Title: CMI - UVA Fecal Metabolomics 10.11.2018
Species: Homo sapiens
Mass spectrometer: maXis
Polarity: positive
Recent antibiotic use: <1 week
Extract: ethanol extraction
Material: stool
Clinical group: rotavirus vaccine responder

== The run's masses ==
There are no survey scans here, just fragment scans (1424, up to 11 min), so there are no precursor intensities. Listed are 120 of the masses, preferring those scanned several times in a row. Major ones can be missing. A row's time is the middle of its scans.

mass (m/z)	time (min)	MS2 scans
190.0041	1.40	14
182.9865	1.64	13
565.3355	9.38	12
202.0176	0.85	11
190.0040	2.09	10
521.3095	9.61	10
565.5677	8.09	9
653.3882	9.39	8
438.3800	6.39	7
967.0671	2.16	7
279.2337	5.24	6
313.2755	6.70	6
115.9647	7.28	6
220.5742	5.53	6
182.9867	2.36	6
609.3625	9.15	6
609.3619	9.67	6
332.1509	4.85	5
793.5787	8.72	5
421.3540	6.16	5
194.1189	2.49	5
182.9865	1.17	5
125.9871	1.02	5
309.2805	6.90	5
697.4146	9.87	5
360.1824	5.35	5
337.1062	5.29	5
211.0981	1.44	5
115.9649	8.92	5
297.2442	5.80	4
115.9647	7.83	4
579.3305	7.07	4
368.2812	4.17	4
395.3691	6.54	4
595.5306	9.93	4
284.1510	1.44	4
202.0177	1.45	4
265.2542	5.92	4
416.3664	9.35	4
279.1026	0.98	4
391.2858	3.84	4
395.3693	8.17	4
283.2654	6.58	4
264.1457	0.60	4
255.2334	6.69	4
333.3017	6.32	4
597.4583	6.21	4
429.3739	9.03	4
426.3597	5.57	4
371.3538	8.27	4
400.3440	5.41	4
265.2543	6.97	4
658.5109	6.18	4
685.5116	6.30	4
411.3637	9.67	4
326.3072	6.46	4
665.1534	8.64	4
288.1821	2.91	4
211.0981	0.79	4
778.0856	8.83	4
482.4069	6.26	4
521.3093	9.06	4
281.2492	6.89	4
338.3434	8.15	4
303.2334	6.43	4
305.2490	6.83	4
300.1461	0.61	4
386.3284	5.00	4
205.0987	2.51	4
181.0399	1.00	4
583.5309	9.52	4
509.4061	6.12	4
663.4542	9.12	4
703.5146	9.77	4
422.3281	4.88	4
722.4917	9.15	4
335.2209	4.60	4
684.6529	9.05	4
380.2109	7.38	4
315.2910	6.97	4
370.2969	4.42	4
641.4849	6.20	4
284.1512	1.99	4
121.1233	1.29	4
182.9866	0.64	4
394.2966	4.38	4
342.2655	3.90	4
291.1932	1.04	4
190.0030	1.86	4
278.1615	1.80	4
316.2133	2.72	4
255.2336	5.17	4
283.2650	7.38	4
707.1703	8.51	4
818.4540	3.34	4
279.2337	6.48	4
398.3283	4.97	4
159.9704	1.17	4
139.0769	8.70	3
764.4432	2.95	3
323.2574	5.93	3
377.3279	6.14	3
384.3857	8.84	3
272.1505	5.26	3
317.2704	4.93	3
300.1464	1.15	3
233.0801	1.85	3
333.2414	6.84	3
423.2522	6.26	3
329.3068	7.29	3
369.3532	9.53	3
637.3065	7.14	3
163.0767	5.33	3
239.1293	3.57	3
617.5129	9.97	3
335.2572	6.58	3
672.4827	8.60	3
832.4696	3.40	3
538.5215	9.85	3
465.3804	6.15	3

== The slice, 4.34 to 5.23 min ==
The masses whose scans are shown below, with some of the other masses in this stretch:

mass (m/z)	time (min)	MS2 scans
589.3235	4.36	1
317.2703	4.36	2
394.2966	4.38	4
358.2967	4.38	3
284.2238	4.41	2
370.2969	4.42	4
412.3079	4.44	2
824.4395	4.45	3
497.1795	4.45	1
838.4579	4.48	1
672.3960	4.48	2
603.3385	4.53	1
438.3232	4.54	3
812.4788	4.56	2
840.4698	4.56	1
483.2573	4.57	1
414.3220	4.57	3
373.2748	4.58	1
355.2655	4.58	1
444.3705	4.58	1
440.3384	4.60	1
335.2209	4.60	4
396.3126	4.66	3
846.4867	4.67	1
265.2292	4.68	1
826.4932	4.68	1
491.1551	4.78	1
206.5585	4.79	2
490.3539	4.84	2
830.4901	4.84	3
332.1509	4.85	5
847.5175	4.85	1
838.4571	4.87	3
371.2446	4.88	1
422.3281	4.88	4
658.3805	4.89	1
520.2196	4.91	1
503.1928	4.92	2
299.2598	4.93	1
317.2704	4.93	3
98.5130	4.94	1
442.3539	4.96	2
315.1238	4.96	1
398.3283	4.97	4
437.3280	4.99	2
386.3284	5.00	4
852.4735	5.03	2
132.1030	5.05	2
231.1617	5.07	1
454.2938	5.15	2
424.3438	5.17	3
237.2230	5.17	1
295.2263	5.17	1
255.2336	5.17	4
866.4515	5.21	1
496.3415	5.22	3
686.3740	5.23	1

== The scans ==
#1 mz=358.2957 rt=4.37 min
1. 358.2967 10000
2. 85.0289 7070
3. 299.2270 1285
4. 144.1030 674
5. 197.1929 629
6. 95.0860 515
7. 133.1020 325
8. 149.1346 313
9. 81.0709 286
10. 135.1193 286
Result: The ion is C20H40NO4+. Class: Fatty Acyls.
Assigned peaks: 358.2967 C20H40NO4+ precursor | 149.1346 C11H17+ | 144.1030 C7H14NO2+ | 133.1020 C10H13+ | 95.0860 C7H11+ | 85.0289 C4H5O2+ | 81.0709 C6H9+

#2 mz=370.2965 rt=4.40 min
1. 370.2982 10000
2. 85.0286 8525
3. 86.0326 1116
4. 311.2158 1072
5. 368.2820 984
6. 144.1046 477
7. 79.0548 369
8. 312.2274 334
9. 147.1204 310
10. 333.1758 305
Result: The ion is C21H40NO4+.
Assigned peaks: 370.2982 C21H40NO4+ precursor | 85.0286 C4H5O2+ | 79.0548 C6H7+

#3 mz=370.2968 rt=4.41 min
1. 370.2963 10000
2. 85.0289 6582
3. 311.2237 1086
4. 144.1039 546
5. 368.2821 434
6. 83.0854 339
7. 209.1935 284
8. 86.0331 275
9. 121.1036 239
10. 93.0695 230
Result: [M+H]+ of CAR 14:1, C21H39NO4 (rule-based lipid annotation).
Assigned peaks: 370.2963 C21H40NO4+ precursor | 311.2237 C18H31O4+ loss of C3H9N | 144.1039 C7H14NO2+ | 85.0289 C4H5O2+ | 83.0854 C6H11+

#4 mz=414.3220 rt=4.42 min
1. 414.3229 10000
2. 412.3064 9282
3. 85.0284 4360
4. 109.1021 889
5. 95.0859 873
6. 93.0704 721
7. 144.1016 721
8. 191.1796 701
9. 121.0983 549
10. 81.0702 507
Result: Level 3: CAR 16:1;O | C23H43NO5 | [M+H]+.
Assigned peaks: 414.3229 C23H44NO5+ precursor | 191.1796 C14H23+ | 109.1021 C8H13+ | 95.0859 C7H11+ | 93.0704 C7H9+ | 85.0284 C4H5O2+ | 81.0702 C6H9+

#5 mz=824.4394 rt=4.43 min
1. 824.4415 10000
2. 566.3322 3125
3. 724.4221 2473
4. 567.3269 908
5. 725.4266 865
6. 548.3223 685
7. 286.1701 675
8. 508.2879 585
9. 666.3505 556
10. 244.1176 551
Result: Formula: undetermined. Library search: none.

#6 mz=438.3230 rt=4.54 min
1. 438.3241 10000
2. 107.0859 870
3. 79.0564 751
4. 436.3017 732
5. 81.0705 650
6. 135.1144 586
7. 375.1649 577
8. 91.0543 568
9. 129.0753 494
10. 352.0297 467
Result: Ion formula probably C25H44NO5+.

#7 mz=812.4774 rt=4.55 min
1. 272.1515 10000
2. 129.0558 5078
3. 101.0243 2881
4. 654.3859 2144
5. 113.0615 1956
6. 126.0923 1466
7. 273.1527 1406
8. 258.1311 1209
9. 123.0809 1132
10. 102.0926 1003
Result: By mass alone: 113.0615 C6H9O2+, 102.0926 C5H12NO+, 101.0243 C4H5O3+. Formula: undetermined. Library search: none.

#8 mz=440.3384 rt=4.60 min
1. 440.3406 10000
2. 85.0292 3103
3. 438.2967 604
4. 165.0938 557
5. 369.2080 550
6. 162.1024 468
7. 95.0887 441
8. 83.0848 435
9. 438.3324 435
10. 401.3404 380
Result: Ion formula probably C25H46NO5+.

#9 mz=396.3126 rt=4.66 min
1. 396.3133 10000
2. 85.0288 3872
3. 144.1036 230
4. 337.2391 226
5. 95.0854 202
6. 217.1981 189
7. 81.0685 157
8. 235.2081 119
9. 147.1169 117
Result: acylcarnitine; CAR 16:2; C23H41NO4; [M+H]+. Double-bond position and branching are not determined.
Assigned peaks: 396.3133 C23H42NO4+ precursor | 337.2391 C20H33O4+ loss of C3H9N | 217.1981 C16H25+ | 144.1036 C7H14NO2+ | 95.0854 C7H11+ | 85.0288 C4H5O2+

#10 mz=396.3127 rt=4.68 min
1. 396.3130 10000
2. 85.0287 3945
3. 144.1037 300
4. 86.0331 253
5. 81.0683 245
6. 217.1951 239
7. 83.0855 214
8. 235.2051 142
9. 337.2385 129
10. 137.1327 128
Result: Level 3: CAR 16:2 | C23H41NO4 | [M+H]+.
Assigned peaks: 396.3130 C23H42NO4+ precursor | 217.1951 C16H25+ | 144.1037 C7H14NO2+ | 85.0287 C4H5O2+ | 83.0855 C6H11+

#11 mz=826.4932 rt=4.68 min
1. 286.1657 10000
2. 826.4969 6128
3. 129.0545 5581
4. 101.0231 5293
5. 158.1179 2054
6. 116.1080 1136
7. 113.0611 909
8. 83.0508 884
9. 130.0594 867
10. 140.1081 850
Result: By mass alone: 113.0611 C6H9O2+, 83.0508 C5H7O+. Formula: undetermined. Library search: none.

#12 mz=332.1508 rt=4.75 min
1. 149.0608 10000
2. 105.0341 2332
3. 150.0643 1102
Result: C18H18O5, seen as [M+NH4]+; assigned to Diethylene glycol dibenzoate, O=C(OCCOCCOC(=O)c1ccccc1)c1ccccc1. Class: Benzene and substituted derivatives.
Assigned peaks: 149.0608 C9H9O2+ (*CCOC(=O)c1ccccc1) | 105.0341 C7H5O+ benzoyl
Possible structures for C18H18O5 [M+NH4]+ (probability): Diethylene glycol dibenzoate, O=C(OCCOCCOC(=O)c1ccccc1)c1ccccc1 0.97 | none of these 0.03

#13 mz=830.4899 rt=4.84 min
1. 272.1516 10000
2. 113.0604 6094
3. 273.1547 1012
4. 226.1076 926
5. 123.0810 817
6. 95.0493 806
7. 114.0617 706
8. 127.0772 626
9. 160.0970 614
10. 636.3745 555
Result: C42H72NO15+; most likely C42H71NO15 as [M+H]+. No structure assigned.
Assigned peaks: 272.1516 C13H22NO5+ | 226.1076 C11H16NO4+ | 160.0970 C7H14NO3+ | 127.0772 C7H11O2+ | 123.0810 C8H11O+ | 113.0604 C6H9O2+ | 95.0493 C6H7O+

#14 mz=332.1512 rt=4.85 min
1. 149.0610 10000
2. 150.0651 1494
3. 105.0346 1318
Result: C18H18O5, seen as [M+NH4]+; assigned to Diethylene glycol dibenzoate, O=C(OCCOCCOC(=O)c1ccccc1)c1ccccc1. Class: Benzene and substituted derivatives.
Assigned peaks: 149.0610 C9H9O2+ (*CCOC(=O)c1ccccc1) | 105.0346 C7H5O+ benzoyl
Possible structures for C18H18O5 [M+NH4]+ (probability): Diethylene glycol dibenzoate, O=C(OCCOCCOC(=O)c1ccccc1)c1ccccc1 0.97 | none of these 0.03

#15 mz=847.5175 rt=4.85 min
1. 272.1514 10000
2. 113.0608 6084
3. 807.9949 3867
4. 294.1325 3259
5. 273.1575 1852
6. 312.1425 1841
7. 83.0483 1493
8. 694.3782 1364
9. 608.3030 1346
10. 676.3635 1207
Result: Elutes with scan 13, and together they fit one molecule, C42H71NO15, as [M+H]+ there and [M+NH4]+ here. So this ion is probably C42H75N2O15+.
Assigned peaks: 694.3782 C33H58O15+• | 272.1514 C13H22NO5+ | 113.0608 C6H9O2+

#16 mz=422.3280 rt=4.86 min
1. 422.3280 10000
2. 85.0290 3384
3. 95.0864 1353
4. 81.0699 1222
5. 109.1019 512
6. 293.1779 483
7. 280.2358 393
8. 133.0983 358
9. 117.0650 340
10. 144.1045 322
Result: The ion is C25H44NO4+. Class: Fatty Acyls.
Assigned peaks: 422.3280 C25H44NO4+ precursor | 293.1779 C17H25O4+ | 109.1019 C8H13+ | 95.0864 C7H11+ | 85.0290 C4H5O2+ | 81.0699 C6H9+

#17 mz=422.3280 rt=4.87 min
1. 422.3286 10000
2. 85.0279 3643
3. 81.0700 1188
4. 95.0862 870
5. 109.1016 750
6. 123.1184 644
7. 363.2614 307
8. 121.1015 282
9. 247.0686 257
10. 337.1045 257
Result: The ion is C25H44NO4+. Class: Fatty Acyls.
Assigned peaks: 422.3286 C25H44NO4+ precursor | 123.1184 C9H15+ | 121.1015 C9H13+ | 109.1016 C8H13+ | 95.0862 C7H11+ | 85.0279 C4H5O2+ | 81.0700 C6H9+

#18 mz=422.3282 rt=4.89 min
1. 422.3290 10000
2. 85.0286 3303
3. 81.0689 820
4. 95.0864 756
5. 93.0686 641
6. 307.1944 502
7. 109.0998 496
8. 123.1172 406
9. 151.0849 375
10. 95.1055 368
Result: The ion is C25H44NO4+. Class: Fatty Acyls.
Assigned peaks: 422.3290 C25H44NO4+ precursor | 307.1944 C18H27O4+ | 123.1172 C9H15+ | 95.0864 C7H11+ | 85.0286 C4H5O2+

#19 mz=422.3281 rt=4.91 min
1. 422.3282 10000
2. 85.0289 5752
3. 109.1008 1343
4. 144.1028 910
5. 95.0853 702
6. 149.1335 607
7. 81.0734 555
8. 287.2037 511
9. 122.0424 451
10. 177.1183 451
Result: Level 3: CAR 18:3 | C25H43NO4 | [M+H]+.
Assigned peaks: 422.3282 C25H44NO4+ precursor | 149.1335 C11H17+ | 144.1028 C7H14NO2+ | 109.1008 C8H13+ | 95.0853 C7H11+ | 85.0289 C4H5O2+

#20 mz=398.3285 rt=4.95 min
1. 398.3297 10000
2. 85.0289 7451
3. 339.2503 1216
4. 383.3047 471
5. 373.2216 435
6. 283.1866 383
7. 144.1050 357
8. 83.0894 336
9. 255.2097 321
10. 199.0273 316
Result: The ion is C23H44NO4+. Class: Fatty Acyls.
Assigned peaks: 398.3297 C23H44NO4+ precursor | 85.0289 C4H5O2+

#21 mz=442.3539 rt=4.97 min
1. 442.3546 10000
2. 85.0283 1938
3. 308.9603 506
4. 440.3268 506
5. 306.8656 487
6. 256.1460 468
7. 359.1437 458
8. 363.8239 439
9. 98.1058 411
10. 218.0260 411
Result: Level 3: CAR 18:1;O | C25H47NO5 | [M+H]+.
Assigned peaks: 442.3546 C25H48NO5+ precursor | 85.0283 C4H5O2+

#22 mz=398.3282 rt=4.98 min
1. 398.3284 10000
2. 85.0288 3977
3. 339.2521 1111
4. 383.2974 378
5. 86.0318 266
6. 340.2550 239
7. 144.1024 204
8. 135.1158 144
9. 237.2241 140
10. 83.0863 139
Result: Fragments are those of a acylcarnitine. Mass fits CAR 16:1, C23H43NO4, as [M+H]+. The chain is known only by its carbons and double bonds.
Assigned peaks: 398.3284 C23H44NO4+ precursor | 144.1024 C7H14NO2+ | 85.0288 C4H5O2+

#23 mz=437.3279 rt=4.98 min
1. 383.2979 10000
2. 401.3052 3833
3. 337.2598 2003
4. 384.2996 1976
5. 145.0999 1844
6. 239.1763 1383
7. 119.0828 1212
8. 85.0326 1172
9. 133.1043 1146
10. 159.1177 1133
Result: Ion formula probably C26H45O5+. Class: Steroids and steroid derivatives.
Assigned peaks: 401.3052 C26H41O3+ loss of 2 H2O | 383.2979 C26H39O2+ loss of 3 H2O | 159.1177 C12H15+
Possible structures for C26H44O5 [M+H]+ (probability): CCOC(=O)CCC(C)C1CCC2C3C(O)CC4CC(O)CCC4(C)C3CC(O)C12C 0.20 | CCC1C(O)C2C(CC(O)C3(C)C(C(C)CCC(=O)O)CCC23)C2(C)CCC(O)CC12 0.10 | CCC1C(O)C2C(CCC3(C)C2CC(O)C3C(C)CCC(=O)O)C2(C)CCC(O)CC12 0.06 | CCC1(O)CC2CC(O)CCC2(C)C2CC(O)C3(C)C(C(C)CCC(=O)O)CCC3C21 0.03 | CCC(CC(C)C1CCC2C3C(O)CC4CC(O)CCC4(C)C3CC(O)C12C)C(=O)O 0.03 | none of these 0.58

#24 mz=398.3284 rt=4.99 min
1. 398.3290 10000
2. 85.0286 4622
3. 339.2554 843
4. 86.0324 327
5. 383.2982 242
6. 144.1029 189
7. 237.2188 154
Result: [M+H]+ of CAR 16:1, C23H43NO4 (rule-based lipid annotation).
Assigned peaks: 398.3290 C23H44NO4+ precursor | 339.2554 C20H35O4+ loss of C3H9N | 144.1029 C7H14NO2+ | 85.0286 C4H5O2+

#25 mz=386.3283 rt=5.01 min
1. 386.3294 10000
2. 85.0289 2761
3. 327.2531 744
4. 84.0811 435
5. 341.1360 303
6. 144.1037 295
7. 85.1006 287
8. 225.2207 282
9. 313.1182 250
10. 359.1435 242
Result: [M+H]+ of CAR 15:0, C22H43NO4 (rule-based lipid annotation).
Assigned peaks: 386.3294 C22H44NO4+ precursor | 327.2531 C19H35O4+ loss of C3H9N | 144.1037 C7H14NO2+ | 85.1006 C6H13+ | 85.0289 C4H5O2+ | 84.0811 C5H10N+

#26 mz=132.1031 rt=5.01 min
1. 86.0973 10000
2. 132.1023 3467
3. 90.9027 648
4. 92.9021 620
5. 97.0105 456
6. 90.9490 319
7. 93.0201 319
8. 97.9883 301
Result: C6H14NO2+; most likely C6H13NO2 as [M+H]+. No structure assigned. Class: Carboxylic acids and derivatives. A better scan would help confirm this.
Assigned peaks: 132.1023 C6H14NO2+ precursor | 86.0973 C5H12N+ loss of CH2O2
Possible structures for C6H13NO2 [M+H]+ (probability): Isoleucine, CCC(C)C(N)C(=O)O 0.27 | Leucine, CC(C)CC(N)C(=O)O 0.04 | none of these 0.69

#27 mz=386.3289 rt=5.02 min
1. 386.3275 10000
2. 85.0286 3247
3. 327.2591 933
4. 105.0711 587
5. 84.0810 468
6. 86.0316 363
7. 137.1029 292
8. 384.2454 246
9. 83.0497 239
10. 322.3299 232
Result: Ion formula probably C22H44NO4+. Class: Fatty Acyls.
Assigned peaks: 386.3275 C22H44NO4+ precursor | 105.0711 C8H9+ | 85.0286 C4H5O2+ | 84.0810 C5H10N+ | 83.0497 C5H7O+

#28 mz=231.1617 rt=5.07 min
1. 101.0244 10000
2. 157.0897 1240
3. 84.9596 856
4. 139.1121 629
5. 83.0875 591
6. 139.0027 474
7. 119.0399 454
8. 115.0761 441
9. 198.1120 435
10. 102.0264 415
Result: [M+H]+ of C12H22O4, probably Dibutyl succinate, CCCCOC(=O)CCC(=O)OCCCC. Class: Fatty Acyls. A better scan would help confirm this.
Assigned peaks: 139.1121 C9H15O+ loss of C3H8O3 | 115.0761 C6H11O2+ (*CC(=O)OCCCC) | 101.0244 C4H5O3+
Possible structures for C12H22O4 [M+H]+ (probability): Dibutyl succinate, CCCCOC(=O)CCC(=O)OCCCC 0.74 | none of these 0.26

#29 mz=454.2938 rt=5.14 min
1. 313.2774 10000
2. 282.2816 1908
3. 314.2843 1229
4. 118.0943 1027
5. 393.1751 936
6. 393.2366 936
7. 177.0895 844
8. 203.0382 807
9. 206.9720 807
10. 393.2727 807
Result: Level 3: LPE 16:0 | C21H44NO7P | [M+H]+. The spectrum gives chain length, not branching or attachment site.
Assigned peaks: 313.2774 C19H37O3+ | 282.2816 C18H36NO+

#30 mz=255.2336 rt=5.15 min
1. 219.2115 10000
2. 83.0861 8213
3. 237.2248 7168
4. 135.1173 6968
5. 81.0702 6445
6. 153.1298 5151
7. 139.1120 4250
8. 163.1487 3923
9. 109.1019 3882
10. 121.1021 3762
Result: The ion is C16H31O2+.
Assigned peaks: 219.2115 C16H27+ loss of 2 H2O | 139.1120 C9H15O+ | 135.1173 C10H15+ | 121.1021 C9H13+ | 109.1019 C8H13+ | 83.0861 C6H11+ | 81.0702 C6H9+

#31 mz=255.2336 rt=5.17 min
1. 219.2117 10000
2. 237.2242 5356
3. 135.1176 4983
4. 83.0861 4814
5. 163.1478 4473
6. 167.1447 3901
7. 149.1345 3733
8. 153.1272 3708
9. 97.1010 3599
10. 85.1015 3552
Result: The ion is C16H31O2+.
Assigned peaks: 237.2242 C16H29O+ loss of H2O | 219.2117 C16H27+ loss of 2 H2O | 167.1447 C11H19O+ loss of C5H12O | 135.1176 C10H15+ | 97.1010 C7H13+ | 85.1015 C6H13+ | 83.0861 C6H11+

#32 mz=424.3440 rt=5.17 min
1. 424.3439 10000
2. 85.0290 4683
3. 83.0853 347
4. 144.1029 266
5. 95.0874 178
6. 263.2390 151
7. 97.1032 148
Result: The ion is C25H46NO4+. Class: Fatty Acyls.
Assigned peaks: 424.3439 C25H46NO4+ precursor | 144.1029 C7H14NO2+ | 85.0290 C4H5O2+ | 83.0853 C6H11+

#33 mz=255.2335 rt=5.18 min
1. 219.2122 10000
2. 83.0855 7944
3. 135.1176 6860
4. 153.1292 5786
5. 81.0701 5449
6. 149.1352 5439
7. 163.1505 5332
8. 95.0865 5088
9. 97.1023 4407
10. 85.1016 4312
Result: The ion is C16H31O2+. Class: Fatty Acyls.
Assigned peaks: 219.2122 C16H27+ loss of 2 H2O | 153.1292 C10H17O+ | 135.1176 C10H15+ | 97.1023 C7H13+ | 95.0865 C7H11+ | 85.1016 C6H13+ | 83.0855 C6H11+ | 81.0701 C6H9+

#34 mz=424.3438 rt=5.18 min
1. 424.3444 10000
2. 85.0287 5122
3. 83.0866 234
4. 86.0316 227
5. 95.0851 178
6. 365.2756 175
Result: The ion is C25H46NO4+. Class: Fatty Acyls.
Assigned peaks: 424.3444 C25H46NO4+ precursor | 85.0287 C4H5O2+ | 83.0866 C6H11+

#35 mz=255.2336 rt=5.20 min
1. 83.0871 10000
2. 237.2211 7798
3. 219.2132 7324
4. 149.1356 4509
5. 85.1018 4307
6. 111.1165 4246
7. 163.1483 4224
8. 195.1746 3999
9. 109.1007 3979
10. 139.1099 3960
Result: The ion is C16H31O2+.
Assigned peaks: 237.2211 C16H29O+ loss of H2O | 219.2132 C16H27+ loss of 2 H2O | 195.1746 C13H23O+ loss of C3H8O | 111.1165 C8H15+ | 85.1018 C6H13+ | 83.0871 C6H11+

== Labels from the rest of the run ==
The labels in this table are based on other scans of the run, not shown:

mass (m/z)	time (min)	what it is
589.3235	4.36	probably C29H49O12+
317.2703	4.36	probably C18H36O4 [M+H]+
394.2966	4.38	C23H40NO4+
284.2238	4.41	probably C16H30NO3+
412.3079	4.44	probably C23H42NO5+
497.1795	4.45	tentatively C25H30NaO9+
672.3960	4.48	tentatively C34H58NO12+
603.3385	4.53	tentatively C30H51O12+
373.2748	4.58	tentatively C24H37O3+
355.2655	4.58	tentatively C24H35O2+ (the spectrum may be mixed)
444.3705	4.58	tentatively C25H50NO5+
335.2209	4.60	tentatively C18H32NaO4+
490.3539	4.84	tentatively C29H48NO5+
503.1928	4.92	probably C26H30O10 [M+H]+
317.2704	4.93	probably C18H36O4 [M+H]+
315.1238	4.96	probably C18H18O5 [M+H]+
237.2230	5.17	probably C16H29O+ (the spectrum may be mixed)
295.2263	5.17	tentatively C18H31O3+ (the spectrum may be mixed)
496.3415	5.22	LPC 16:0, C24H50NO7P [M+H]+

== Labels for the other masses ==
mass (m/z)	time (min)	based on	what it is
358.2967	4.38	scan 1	C20H40NO4+
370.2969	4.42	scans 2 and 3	CAR 14:1, C21H39NO4 [M+H]+
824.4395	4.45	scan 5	not assigned
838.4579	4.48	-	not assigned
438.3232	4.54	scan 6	tentatively C25H44NO5+
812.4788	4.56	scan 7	not assigned
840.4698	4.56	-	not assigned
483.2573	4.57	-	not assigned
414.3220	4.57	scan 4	CAR 16:1;O, C23H43NO5 [M+H]+
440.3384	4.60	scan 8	tentatively C25H46NO5+
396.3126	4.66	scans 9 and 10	CAR 16:2, C23H41NO4 [M+H]+
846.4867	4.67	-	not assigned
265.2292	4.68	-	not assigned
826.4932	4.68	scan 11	not assigned
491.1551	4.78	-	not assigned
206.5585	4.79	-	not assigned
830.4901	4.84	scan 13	probably C42H71NO15 [M+H]+
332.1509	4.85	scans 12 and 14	Diethylene glycol dibenzoate, C18H18O5 [M+NH4]+, usually a lab contaminant
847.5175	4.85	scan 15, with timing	probably [M+NH4]+ of the molecule that gives 830.4901 (C42H71NO15)
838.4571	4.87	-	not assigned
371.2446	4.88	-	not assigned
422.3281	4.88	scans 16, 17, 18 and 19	CAR 18:3, C25H43NO4 [M+H]+
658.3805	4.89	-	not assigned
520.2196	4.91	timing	probably [M+NH4]+ of the molecule that gives 503.1928 (C26H30O10)
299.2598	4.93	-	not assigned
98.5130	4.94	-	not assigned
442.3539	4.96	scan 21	CAR 18:1;O, C25H47NO5 [M+H]+
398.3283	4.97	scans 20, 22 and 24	CAR 16:1, C23H43NO4 [M+H]+
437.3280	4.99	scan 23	tentatively C26H45O5+
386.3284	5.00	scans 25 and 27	CAR 15:0, C22H43NO4 [M+H]+
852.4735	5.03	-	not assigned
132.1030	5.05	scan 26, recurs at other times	probably C6H13NO2 [M+H]+ (perhaps background, or a peak's tail)
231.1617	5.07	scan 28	likely Dibutyl succinate, C12H22O4 [M+H]+, usually a lab contaminant
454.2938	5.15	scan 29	LPE 16:0, C21H44NO7P [M+H]+
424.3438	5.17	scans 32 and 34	C25H46NO4+
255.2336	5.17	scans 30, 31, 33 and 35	C16H31O2+
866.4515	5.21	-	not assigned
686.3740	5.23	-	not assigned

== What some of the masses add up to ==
- At 4.84 min, 2 masses probably come from one molecule, C42H71NO15: 830.4901 [M+H]+ and 847.5175 [M+NH4]+.
- At 4.92 min, 2 masses probably come from one molecule, C26H30O10: 503.1928 [M+H]+ and 520.2196 [M+NH4]+.